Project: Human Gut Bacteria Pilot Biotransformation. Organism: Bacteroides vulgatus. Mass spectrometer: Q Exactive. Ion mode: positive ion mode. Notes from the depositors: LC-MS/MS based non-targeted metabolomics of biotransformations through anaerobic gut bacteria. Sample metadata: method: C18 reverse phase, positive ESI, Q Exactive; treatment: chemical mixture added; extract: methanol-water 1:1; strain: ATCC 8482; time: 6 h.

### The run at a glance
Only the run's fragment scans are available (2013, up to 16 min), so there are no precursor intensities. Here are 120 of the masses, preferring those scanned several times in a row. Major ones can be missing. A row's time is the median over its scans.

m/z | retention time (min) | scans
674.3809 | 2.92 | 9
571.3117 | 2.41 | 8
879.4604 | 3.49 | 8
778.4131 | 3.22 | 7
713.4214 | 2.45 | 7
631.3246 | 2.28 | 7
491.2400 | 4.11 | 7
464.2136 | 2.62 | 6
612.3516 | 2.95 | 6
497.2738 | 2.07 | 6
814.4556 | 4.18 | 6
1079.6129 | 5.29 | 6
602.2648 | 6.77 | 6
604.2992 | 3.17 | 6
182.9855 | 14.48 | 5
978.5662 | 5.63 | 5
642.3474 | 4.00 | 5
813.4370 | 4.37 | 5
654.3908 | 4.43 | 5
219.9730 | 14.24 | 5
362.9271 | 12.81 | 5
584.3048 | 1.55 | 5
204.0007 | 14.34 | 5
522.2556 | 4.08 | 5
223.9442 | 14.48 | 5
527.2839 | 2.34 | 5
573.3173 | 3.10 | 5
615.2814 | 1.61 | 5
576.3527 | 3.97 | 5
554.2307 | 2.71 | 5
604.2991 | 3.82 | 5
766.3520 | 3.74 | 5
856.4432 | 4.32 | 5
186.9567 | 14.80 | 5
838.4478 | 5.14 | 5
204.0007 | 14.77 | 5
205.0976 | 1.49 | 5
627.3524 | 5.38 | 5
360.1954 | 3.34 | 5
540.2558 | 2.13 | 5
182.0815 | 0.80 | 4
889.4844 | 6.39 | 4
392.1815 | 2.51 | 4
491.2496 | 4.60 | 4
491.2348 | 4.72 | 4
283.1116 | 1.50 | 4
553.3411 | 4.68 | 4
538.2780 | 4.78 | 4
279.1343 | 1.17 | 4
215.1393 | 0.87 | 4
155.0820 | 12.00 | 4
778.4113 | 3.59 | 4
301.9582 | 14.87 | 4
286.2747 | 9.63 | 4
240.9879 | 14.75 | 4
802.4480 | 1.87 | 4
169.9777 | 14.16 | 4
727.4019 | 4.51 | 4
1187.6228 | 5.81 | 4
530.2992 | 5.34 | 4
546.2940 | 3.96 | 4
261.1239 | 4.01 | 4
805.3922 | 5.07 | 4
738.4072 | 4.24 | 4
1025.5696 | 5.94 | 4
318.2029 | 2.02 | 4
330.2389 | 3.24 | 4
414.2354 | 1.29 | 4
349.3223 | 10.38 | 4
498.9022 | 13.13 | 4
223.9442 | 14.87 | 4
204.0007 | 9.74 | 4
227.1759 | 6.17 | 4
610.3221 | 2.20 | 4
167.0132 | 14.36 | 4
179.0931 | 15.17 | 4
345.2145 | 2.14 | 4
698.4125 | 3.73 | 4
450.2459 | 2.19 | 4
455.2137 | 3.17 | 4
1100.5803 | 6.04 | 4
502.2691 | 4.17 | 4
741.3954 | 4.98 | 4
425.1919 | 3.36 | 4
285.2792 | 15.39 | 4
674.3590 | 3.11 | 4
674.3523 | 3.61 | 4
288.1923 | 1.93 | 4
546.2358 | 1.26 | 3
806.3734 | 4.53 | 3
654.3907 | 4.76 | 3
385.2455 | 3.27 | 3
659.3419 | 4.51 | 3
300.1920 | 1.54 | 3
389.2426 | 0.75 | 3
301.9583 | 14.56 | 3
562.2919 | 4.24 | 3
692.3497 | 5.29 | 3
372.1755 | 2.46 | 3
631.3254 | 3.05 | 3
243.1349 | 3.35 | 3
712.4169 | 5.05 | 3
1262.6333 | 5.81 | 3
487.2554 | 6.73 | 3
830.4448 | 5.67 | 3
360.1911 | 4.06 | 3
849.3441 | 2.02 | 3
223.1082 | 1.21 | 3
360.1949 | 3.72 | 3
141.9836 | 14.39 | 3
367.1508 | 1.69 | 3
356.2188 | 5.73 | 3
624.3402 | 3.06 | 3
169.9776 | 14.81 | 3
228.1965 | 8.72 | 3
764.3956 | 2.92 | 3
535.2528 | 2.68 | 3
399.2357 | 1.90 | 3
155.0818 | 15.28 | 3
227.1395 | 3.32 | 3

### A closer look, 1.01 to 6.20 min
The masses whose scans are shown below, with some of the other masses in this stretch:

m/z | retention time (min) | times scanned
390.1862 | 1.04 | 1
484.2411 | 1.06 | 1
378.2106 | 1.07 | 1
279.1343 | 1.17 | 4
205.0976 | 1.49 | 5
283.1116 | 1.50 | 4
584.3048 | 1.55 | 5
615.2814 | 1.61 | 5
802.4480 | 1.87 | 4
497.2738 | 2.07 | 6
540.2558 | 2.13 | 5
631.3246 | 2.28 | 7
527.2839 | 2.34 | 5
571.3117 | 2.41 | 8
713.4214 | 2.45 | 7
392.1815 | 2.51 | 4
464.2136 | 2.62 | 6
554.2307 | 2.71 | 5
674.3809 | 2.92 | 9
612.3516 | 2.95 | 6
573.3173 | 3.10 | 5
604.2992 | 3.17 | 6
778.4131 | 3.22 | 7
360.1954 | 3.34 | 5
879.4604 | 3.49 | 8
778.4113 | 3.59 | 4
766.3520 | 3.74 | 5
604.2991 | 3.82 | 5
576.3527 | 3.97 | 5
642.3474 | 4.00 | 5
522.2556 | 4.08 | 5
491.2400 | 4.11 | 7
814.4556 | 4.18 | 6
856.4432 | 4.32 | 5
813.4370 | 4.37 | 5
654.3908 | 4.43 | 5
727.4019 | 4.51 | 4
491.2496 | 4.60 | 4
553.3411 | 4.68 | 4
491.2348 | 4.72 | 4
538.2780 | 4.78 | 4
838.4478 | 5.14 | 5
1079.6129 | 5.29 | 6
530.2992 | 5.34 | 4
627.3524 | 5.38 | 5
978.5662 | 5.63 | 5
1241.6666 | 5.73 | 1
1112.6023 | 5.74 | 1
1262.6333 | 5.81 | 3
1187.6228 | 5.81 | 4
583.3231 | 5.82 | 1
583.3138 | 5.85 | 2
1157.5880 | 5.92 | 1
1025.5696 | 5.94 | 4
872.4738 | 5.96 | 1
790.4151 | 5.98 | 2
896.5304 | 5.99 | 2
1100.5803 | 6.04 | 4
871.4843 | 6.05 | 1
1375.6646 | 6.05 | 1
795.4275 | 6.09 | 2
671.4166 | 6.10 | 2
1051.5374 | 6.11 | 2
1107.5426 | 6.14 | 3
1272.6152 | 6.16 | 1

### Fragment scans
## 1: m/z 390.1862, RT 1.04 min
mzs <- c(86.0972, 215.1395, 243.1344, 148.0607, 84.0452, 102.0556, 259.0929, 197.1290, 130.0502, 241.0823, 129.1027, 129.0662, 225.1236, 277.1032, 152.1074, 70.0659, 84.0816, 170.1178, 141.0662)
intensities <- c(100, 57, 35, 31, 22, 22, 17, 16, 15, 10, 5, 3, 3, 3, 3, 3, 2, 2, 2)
Tentatively Leu-Glu-Glu, CC(C)CC(N)C(=O)NC(CCC(=O)O)C(=O)NC(CCC(=O)O)C(=O)O or a related isomer (C16H27N3O8, [M+H]+). Likely class: Polypeptides.
Peak formulas, by exact mass:
  84.0452 C4H6NO+
  86.0972 C5H12N+
  102.0556 C4H8NO2+
  129.1027 C6H13N2O+
  130.0502 C5H8NO3+
  148.0607 C5H10NO4+
  197.1290 C10H17N2O2+
  215.1395 C10H19N2O3+
  241.0823 C10H13N2O5+
  243.1344 C11H19N2O4+
  259.0929 C10H15N2O6+
Candidates for C16H27N3O8 [M+H]+, with the chance of each:
  Leu-Glu-Glu, CC(C)CC(N)C(=O)NC(CCC(=O)O)C(=O)NC(CCC(=O)O)C(=O)O: 0.40
  Ile-Glu-Glu, CCC(C)C(N)C(=O)NC(CCC(=O)O)C(=O)NC(CCC(=O)O)C(=O)O: 0.06
  none of these: 0.54

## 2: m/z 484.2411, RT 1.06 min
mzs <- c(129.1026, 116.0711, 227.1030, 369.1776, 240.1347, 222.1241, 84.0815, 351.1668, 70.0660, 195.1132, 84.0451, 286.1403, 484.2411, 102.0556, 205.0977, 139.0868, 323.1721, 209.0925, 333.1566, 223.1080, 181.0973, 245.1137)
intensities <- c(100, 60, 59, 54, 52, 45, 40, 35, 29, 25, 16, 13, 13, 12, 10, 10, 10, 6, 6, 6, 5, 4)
C21H34N5O8+; most likely C21H33N5O8 as [M+H]+. No structure assigned.
Peak formulas, by exact mass:
  70.0660 C4H8N+
  84.0451 C4H6NO+
  84.0815 C5H10N+
  102.0556 C4H8NO2+
  116.0711 C5H10NO2+
  129.1026 C6H13N2O+
  139.0868 C7H11N2O+
  181.0973 C9H13N2O2+
  195.1132 C10H15N2O2+
  205.0977 C11H13N2O2+
  209.0925 C10H13N2O3+
  222.1241 C11H16N3O2+
  223.1080 C11H15N2O3+
  227.1030 C10H15N2O4+
  240.1347 C11H18N3O3+
  245.1137 C10H17N2O5+
  286.1403 C12H20N3O5+
  351.1668 C16H23N4O5+
  369.1776 C16H25N4O6+
  484.2411 precursor
Candidates, with the chance of each:
  NCCCCC(NC(=O)C1CCC(=O)N1)C(=O)NC(CCC(=O)O)C(=O)N1CCCC1C(=O)O as [M+H]+ (in silico): 0.07
  NCCCCC(NC(=O)C(N)CCC(=O)O)C(=O)NC(CCC(=O)O)C(=O)N1CCCC1C(=O)O as [M+H-H2O]+ (in silico): 0.05
  none of these: 0.88

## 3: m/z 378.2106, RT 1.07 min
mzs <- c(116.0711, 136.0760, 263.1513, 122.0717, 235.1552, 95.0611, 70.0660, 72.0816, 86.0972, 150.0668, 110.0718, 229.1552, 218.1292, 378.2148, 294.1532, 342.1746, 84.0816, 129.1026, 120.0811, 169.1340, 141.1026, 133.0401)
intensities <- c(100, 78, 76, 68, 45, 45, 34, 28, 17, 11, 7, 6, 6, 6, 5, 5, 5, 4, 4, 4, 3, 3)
Fragments with one fitting formula: 136.0760 C8H10NO+, 122.0717 C6H8N3+, 116.0711 C5H10NO2+, 110.0718 C5H8N3+, 95.0611 C5H7N2+, 86.0972 C5H12N+, 72.0816 C4H10N+, 70.0660 C4H8N+. Possible markers: 136.0760 (tyrosine immonium), 86.0972 (leucine or isoleucine immonium), 70.0660 (proline immonium). Formula: undetermined. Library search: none.

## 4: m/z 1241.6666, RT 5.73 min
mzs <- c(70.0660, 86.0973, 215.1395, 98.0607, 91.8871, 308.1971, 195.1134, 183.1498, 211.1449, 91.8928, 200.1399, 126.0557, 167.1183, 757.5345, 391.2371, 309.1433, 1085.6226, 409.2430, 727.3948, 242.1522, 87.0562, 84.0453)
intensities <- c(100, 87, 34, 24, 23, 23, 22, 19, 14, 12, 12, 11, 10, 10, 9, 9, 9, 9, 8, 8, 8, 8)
Fragments with one fitting formula: 167.1183 C9H15N2O+, 126.0557 C6H8NO2+, 98.0607 C5H8NO+, 87.0562 C3H7N2O+, 86.0973 C5H12N+, 84.0453 C4H6NO+, 70.0660 C4H8N+. Possible markers: 86.0973 (leucine or isoleucine immonium), 70.0660 (proline immonium). Formula: undetermined. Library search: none.

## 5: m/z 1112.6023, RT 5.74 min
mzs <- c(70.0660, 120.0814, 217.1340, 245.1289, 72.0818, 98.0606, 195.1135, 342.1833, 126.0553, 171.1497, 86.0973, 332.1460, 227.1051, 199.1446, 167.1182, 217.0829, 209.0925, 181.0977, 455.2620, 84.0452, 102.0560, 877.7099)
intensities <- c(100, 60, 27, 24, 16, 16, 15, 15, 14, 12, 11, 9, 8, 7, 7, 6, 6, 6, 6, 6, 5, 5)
Fragments with one fitting formula: 171.1497 C9H19N2O+, 126.0553 C6H8NO2+, 120.0814 C8H10N+, 98.0606 C5H8NO+, 86.0973 C5H12N+, 84.0452 C4H6NO+, 70.0660 C4H8N+. Possible markers: 120.0814 (phenylalanine immonium), 70.0660 (proline immonium). Formula: undetermined. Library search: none.

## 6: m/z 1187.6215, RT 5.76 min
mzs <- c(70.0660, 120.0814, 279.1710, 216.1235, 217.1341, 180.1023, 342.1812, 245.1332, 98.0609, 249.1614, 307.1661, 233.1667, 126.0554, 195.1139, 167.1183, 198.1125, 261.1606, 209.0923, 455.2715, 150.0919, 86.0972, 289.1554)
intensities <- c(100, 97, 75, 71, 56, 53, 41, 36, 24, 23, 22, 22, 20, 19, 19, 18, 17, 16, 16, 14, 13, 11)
Fragments with one fitting formula: 167.1183 C9H15N2O+, 150.0919 C9H12NO+, 126.0554 C6H8NO2+, 120.0814 C8H10N+, 98.0609 C5H8NO+, 86.0972 C5H12N+, 70.0660 C4H8N+. Possible markers: 120.0814 (phenylalanine immonium), 70.0660 (proline immonium). Formula: undetermined. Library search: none.

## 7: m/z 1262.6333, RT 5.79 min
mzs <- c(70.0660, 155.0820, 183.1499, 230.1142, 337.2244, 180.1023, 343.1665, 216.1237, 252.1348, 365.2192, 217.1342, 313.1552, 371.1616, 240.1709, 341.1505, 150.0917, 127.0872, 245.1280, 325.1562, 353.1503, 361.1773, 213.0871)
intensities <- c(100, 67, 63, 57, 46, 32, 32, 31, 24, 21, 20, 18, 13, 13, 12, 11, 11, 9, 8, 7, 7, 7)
Fragments with one fitting formula: 155.0820 C7H11N2O2+, 150.0917 C9H12NO+, 127.0872 C6H11N2O+, 70.0660 C4H8N+. Possible markers: 70.0660 (proline immonium). Formula: undetermined. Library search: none.

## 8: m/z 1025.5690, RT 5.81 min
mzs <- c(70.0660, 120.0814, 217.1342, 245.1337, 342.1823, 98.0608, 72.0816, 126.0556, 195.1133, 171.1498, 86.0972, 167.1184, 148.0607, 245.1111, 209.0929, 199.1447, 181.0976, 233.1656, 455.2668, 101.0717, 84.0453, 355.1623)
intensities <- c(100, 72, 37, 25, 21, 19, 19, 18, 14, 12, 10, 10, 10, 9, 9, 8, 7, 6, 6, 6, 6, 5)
Ion formula probably C50H77N10O13+.
Peak formulas, by exact mass:
  70.0660 C4H8N+
  72.0816 C4H10N+
  84.0453 C4H6NO+
  86.0972 C5H12N+
  98.0608 C5H8NO+
  101.0717 C4H9N2O+
  120.0814 C8H10N+
  126.0556 C6H8NO2+
  148.0607 C5H10NO4+
  167.1184 C9H15N2O+
  171.1498 C9H19N2O+
  181.0976 C9H13N2O2+
  195.1133 C10H15N2O2+
  199.1447 C10H19N2O2+
  209.0929 C10H13N2O3+
  217.1342 C13H17N2O+
  233.1656 C14H21N2O+
  245.1337 C19H17+
  342.1823 C19H24N3O3+

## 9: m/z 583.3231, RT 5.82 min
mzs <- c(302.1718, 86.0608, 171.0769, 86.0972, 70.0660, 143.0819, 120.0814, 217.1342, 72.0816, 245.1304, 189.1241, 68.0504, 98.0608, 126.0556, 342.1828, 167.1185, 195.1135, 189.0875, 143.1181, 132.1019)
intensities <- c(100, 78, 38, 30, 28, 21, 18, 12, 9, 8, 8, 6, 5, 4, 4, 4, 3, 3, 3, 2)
Fragments with one fitting formula: 171.0769 C7H11N2O3+, 143.0819 C6H11N2O2+, 120.0814 C8H10N+, 86.0972 C5H12N+, 86.0608 C4H8NO+, 72.0816 C4H10N+, 70.0660 C4H8N+, 68.0504 C4H6N+. Possible markers: 120.0814 (phenylalanine immonium), 86.0972 (leucine or isoleucine immonium), 70.0660 (proline immonium). Formula: undetermined. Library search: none.

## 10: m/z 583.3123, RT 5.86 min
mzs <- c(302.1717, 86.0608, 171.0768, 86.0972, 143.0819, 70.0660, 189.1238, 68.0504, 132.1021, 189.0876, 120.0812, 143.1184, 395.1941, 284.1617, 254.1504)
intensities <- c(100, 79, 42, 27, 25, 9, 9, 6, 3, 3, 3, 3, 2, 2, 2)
Ion formula probably C26H43N6O9+.
Peak formulas, by exact mass:
  68.0504 C4H6N+
  70.0660 C4H8N+
  86.0608 C4H8NO+
  86.0972 C5H12N+
  143.0819 C6H11N2O2+
  171.0768 C7H11N2O3+
  189.1238 C8H17N2O3+
  302.1717 C13H24N3O5+

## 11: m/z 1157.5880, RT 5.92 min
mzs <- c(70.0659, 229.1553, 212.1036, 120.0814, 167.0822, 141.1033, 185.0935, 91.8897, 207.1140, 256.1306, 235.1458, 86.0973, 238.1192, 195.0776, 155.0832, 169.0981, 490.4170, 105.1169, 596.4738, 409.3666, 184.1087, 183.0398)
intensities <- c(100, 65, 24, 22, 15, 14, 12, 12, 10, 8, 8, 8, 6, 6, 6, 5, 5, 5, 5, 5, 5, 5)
Ion formula probably C53H81N12O17+.
Peak formulas, by exact mass:
  70.0659 C4H8N+
  86.0973 C5H12N+
  120.0814 C8H10N+
  141.1033 C7H13N2O+
  167.0822 C8H11N2O2+
  169.0981 C8H13N2O2+
  183.0398 C7H7N2O4+
  184.1087 C8H14N3O2+
  185.0935 C8H13N2O3+
  195.0776 C9H11N2O3+
  207.1140 C11H15N2O2+
  212.1036 C9H14N3O3+
  229.1553 C11H21N2O3+
  235.1458 C13H19N2O2+
  238.1192 C11H16N3O3+
  409.3666 C22H45N6O+
  490.4170 C33H52N3+

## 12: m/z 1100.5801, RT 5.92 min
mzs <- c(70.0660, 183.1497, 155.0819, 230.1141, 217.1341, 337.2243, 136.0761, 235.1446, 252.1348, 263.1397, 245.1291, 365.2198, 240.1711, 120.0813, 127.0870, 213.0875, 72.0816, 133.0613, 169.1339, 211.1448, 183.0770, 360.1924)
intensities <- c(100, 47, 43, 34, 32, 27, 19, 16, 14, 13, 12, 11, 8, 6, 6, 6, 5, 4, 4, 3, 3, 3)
Tentatively CCC(C)C(NC(=O)C1CCCN1C(=O)CNC(=O)C1CCCN1C(=O)C(Cc1ccccc1)NC(=O)C1CCCN1C(=O)C(Cc1ccc(O)cc1)NC(=O)C(N)C(C)C)C(=O)N1CCCC1C(=O)NC(CC(N)=O)C(=O)O or a related isomer (C55H77N11O13, [M+H]+). Likely class: Carboxylic acids and derivatives.
Peak formulas, by exact mass:
  70.0660 C4H8N+
  72.0816 C4H10N+
  120.0813 C8H10N+
  127.0870 C6H11N2O+
  136.0761 C8H10NO+
  155.0819 C7H11N2O2+
  183.1497 C10H19N2O+
  213.0875 C9H13N2O4+
  217.1341 C13H17N2O+
  230.1141 C9H16N3O4+
  235.1446 C13H19N2O2+
  240.1711 C12H22N3O2+
  245.1291 C14H17N2O2+
  252.1348 C12H18N3O3+
  263.1397 C14H19N2O3+

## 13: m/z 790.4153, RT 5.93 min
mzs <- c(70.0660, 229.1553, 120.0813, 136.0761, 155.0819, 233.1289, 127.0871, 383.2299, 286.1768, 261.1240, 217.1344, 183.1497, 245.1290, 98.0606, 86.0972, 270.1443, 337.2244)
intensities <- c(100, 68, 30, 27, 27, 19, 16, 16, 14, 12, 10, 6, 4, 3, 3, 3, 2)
Tentatively CCC(C)C(NC(=O)C1CCCN1C(=O)CNC(=O)C1CCCN1C(=O)C(Cc1ccccc1)NC(=O)C1CCCN1C(=O)C(N)Cc1ccc(O)cc1)C(=O)O or a related isomer (C41H55N7O9, [M+H]+).
Peak formulas, by exact mass:
  70.0660 C4H8N+
  120.0813 C8H10N+
  127.0871 C6H11N2O+
  136.0761 C8H10NO+
  155.0819 C7H11N2O2+
  183.1497 C10H19N2O+
  217.1344 C13H17N2O+
  229.1553 C11H21N2O3+
  233.1289 C13H17N2O2+
  245.1290 C14H17N2O2+
  261.1240 C14H17N2O3+
  286.1768 C13H24N3O4+

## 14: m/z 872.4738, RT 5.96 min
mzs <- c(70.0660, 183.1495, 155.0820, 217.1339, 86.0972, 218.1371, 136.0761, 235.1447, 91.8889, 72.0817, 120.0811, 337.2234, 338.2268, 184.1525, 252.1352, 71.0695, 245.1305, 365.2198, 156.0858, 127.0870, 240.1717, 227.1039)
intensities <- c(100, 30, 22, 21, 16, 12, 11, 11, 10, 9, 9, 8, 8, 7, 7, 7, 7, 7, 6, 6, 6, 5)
Ion formula probably C50H62N7O7+.
Peak formulas, by exact mass:
  70.0660 C4H8N+
  72.0817 C4H10N+
  86.0972 C5H12N+
  120.0811 C8H10N+
  127.0870 C6H11N2O+
  136.0761 C8H10NO+
  155.0820 C7H11N2O2+
  183.1495 C10H19N2O+
  217.1339 C13H17N2O+
  235.1447 C13H19N2O2+
  240.1717 C12H22N3O2+
  252.1352 C12H18N3O3+
  365.2198 C18H29N4O4+

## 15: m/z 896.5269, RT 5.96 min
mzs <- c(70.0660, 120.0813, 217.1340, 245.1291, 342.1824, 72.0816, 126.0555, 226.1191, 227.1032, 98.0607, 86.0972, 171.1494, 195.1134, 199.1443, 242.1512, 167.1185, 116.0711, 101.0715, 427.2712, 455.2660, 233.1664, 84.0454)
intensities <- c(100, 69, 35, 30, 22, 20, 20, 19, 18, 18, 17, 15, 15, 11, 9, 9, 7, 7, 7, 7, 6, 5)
Ion formula probably C45H70N9O10+. Likely class: Carboxylic acids and derivatives.
Peak formulas, by exact mass:
  70.0660 C4H8N+
  72.0816 C4H10N+
  84.0454 C4H6NO+
  86.0972 C5H12N+
  98.0607 C5H8NO+
  101.0715 C4H9N2O+
  116.0711 C5H10NO2+
  120.0813 C8H10N+
  126.0555 C6H8NO2+
  167.1185 C9H15N2O+
  171.1494 C9H19N2O+
  195.1134 C10H15N2O2+
  199.1443 C10H19N2O2+
  217.1340 C13H17N2O+
  226.1191 C10H16N3O3+
  227.1032 C10H15N2O4+
  233.1664 C14H21N2O+
  242.1512 C11H20N3O3+
  245.1291 C14H17N2O2+
  342.1824 C19H24N3O3+

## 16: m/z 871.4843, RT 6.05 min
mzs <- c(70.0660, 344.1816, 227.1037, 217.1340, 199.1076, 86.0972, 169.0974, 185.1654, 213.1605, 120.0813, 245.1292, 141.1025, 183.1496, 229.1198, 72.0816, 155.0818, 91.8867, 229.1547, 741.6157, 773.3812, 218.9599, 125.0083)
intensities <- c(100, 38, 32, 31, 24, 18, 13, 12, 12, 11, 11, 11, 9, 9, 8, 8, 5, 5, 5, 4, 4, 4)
Fragments with one fitting formula: 155.0818 C7H11N2O2+, 141.1025 C7H13N2O+, 120.0813 C8H10N+, 86.0972 C5H12N+, 72.0816 C4H10N+, 70.0660 C4H8N+. Possible markers: 86.0972 (leucine or isoleucine immonium), 70.0660 (proline immonium). Formula: undetermined. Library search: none.

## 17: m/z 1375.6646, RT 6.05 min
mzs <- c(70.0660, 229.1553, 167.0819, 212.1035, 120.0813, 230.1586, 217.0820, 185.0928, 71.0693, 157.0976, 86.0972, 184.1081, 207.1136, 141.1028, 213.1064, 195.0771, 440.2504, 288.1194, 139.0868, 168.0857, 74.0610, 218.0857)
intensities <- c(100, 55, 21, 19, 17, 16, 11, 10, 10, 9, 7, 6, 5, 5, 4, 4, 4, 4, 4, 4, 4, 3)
Fragments with one fitting formula: 167.0819 C8H11N2O2+, 157.0976 C7H13N2O2+, 120.0813 C8H10N+, 86.0972 C5H12N+, 70.0660 C4H8N+. Possible markers: 120.0813 (phenylalanine immonium), 70.0660 (proline immonium). Formula: undetermined. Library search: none.

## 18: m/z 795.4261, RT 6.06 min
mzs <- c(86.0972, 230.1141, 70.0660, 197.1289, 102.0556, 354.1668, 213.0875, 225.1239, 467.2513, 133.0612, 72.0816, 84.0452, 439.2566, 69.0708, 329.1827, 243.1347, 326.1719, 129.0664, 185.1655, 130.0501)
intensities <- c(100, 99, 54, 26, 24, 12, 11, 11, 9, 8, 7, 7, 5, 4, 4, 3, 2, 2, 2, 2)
C36H59N8O12+; most likely C36H58N8O12 as [M+H]+. No structure assigned.
Peak formulas, by exact mass:
  69.0708 C5H9+
  70.0660 C4H8N+
  72.0816 C4H10N+
  84.0452 C4H6NO+
  86.0972 C5H12N+
  102.0556 C4H8NO2+
  133.0612 C4H9N2O3+
  197.1289 C10H17N2O2+
  213.0875 C9H13N2O4+
  225.1239 C11H17N2O3+
  230.1141 C9H16N3O4+
  354.1668 C16H24N3O6+

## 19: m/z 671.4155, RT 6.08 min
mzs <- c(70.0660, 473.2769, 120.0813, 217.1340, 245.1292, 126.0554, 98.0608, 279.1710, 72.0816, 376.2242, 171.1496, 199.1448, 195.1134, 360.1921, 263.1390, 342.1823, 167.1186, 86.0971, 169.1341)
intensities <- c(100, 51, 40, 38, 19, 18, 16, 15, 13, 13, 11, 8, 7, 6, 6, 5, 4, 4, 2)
Tentatively CC(C)CC(NC(=O)C(Cc1ccccc1)NC(=O)C1CCCN1C(=O)C1CCCN1C(=O)C(NC(=O)C(N)C(C)C)C(C)C)C(=O)O or a related isomer (C35H54N6O7, [M+H]+). Likely class: Polypeptides.
Peak formulas, by exact mass:
  70.0660 C4H8N+
  72.0816 C4H10N+
  86.0971 C5H12N+
  98.0608 C5H8NO+
  120.0813 C8H10N+
  126.0554 C6H8NO2+
  167.1186 C9H15N2O+
  171.1496 C9H19N2O+
  195.1134 C10H15N2O2+
  199.1448 C10H19N2O2+
  217.1340 C13H17N2O+
  245.1292 C14H17N2O2+
  263.1390 C14H19N2O3+
  279.1710 C15H23N2O3+
  342.1823 C19H24N3O3+
  360.1921 C19H26N3O4+
  376.2242 C20H30N3O4+
  473.2769 C25H37N4O5+

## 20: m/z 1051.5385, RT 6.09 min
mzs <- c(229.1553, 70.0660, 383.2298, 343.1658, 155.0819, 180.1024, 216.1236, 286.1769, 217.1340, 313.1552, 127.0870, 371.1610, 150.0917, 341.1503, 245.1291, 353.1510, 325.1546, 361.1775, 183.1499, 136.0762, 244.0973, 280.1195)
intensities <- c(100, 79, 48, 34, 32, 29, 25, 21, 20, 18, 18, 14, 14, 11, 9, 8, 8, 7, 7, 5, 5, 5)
Ion formula probably C52H75N8O15+. Likely class: Carboxylic acids and derivatives.
Peak formulas, by exact mass:
  70.0660 C4H8N+
  127.0870 C6H11N2O+
  136.0762 C8H10NO+
  150.0917 C9H12NO+
  155.0819 C7H11N2O2+
  180.1024 C10H14NO2+
  183.1499 C10H19N2O+
  216.1236 C10H18NO4+
  217.1340 C13H17N2O+
  229.1553 C11H21N2O3+
  244.0973 C14H14NO3+
  245.1291 C14H17N2O2+
  286.1769 C13H24N3O4+
  313.1552 C18H21N2O3+
  341.1503 C19H21N2O4+
  343.1658 C19H23N2O4+
  371.1610 C20H23N2O5+

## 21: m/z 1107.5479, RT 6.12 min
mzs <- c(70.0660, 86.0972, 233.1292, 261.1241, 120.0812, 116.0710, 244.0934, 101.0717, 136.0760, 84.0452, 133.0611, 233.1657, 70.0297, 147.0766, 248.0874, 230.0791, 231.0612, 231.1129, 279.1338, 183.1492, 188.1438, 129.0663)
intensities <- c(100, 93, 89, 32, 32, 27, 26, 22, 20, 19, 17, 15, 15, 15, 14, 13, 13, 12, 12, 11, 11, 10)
Fragments with one fitting formula: 147.0766 C5H11N2O3+, 136.0760 C8H10NO+, 129.0663 C5H9N2O2+, 120.0812 C8H10N+, 116.0710 C5H10NO2+, 101.0717 C4H9N2O+, 86.0972 C5H12N+, 84.0452 C4H6NO+, 70.0660 C4H8N+. Possible markers: 136.0760 (tyrosine immonium), 120.0812 (phenylalanine immonium), 86.0972 (leucine or isoleucine immonium). Formula: undetermined. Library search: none.

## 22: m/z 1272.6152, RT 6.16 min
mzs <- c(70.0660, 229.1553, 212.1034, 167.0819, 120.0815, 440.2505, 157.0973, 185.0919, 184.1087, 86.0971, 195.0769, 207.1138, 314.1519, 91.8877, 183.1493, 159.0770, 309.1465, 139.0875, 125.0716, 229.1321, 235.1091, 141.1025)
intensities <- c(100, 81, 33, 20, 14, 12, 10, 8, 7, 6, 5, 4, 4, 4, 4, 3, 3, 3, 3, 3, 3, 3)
Fragments with one fitting formula: 167.0819 C8H11N2O2+, 120.0815 C8H10N+, 86.0971 C5H12N+, 70.0660 C4H8N+. Possible markers: 70.0660 (proline immonium). Formula: undetermined. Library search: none.

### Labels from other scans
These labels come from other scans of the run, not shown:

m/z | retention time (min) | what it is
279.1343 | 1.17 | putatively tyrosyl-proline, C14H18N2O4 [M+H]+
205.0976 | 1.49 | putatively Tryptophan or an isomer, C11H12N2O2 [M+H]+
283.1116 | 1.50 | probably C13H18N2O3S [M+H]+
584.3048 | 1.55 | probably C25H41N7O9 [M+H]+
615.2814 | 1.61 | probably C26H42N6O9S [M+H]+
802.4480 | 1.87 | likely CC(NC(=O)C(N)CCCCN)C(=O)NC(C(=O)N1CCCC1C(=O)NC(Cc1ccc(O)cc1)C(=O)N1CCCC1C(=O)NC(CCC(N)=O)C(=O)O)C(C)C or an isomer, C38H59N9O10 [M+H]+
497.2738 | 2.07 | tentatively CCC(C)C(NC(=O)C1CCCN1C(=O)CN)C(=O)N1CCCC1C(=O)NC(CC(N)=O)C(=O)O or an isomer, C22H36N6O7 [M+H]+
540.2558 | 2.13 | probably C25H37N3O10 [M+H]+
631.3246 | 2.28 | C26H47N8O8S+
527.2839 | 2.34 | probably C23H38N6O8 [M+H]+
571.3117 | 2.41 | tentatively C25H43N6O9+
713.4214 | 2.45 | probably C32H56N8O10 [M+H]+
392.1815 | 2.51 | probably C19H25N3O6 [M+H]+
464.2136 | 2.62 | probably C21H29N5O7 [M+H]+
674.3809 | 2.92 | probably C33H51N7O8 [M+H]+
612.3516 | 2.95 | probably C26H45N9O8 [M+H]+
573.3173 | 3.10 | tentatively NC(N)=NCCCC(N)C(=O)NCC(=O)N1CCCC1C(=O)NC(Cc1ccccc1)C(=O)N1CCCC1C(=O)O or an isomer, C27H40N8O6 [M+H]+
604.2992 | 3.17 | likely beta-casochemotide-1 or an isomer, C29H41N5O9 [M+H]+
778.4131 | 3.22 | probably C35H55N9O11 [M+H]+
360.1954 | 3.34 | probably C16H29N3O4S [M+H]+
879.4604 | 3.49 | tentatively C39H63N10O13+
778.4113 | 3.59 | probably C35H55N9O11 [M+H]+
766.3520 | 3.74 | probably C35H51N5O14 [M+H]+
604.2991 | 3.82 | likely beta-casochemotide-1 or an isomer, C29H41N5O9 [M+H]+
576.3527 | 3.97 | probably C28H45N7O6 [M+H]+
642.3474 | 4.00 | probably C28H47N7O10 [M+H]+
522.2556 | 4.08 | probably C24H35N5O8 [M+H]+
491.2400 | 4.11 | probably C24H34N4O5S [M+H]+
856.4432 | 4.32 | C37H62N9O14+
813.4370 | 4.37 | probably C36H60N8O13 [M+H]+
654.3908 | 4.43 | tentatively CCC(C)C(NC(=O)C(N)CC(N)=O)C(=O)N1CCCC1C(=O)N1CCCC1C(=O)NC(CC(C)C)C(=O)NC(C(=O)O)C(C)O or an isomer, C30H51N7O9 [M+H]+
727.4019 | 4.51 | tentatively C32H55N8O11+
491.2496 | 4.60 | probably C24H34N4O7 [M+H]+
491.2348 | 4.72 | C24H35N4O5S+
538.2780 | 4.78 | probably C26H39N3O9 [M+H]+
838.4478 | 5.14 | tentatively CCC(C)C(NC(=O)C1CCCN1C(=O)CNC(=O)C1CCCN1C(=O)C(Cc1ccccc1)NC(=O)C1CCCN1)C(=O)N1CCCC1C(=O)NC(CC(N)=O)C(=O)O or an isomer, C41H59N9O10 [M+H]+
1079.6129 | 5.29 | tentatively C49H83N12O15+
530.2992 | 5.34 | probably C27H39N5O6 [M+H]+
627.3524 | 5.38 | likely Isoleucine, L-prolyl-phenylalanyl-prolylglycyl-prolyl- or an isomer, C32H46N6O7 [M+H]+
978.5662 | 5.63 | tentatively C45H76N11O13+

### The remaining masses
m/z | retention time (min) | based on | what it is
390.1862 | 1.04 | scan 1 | tentatively Leu-Glu-Glu or an isomer, C16H27N3O8 [M+H]+
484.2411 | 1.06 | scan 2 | probably C21H33N5O8 [M+H]+
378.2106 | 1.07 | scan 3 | unknown
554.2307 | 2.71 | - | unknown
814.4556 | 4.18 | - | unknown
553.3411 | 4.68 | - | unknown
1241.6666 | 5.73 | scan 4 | unknown
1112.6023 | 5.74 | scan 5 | unknown
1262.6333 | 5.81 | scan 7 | unknown
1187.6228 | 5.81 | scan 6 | unknown
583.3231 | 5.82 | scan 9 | unknown
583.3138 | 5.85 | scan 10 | tentatively C26H43N6O9+
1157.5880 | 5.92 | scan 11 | tentatively C53H81N12O17+
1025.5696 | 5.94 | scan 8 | tentatively C50H77N10O13+
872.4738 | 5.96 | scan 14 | tentatively C50H62N7O7+
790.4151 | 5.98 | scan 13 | tentatively CCC(C)C(NC(=O)C1CCCN1C(=O)CNC(=O)C1CCCN1C(=O)C(Cc1ccccc1)NC(=O)C1CCCN1C(=O)C(N)Cc1ccc(O)cc1)C(=O)O or an isomer, C41H55N7O9 [M+H]+
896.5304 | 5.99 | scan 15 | tentatively C45H70N9O10+
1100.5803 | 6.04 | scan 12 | tentatively CCC(C)C(NC(=O)C1CCCN1C(=O)CNC(=O)C1CCCN1C(=O)C(Cc1ccccc1)NC(=O)C1CCCN1C(=O)C(Cc1ccc(O)cc1)NC(=O)C(N)C(C)C)C(=O)N1CCCC1C(=O)NC(CC(N)=O)C(=O)O or an isomer, C55H77N11O13 [M+H]+
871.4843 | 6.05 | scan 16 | unknown
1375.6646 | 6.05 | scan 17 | unknown
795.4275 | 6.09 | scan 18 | probably C36H58N8O12 [M+H]+
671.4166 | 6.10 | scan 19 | tentatively CC(C)CC(NC(=O)C(Cc1ccccc1)NC(=O)C1CCCN1C(=O)C1CCCN1C(=O)C(NC(=O)C(N)C(C)C)C(C)C)C(=O)O or an isomer, C35H54N6O7 [M+H]+
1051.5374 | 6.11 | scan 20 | tentatively C52H75N8O15+
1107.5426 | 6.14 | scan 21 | unknown
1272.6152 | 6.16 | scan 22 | unknown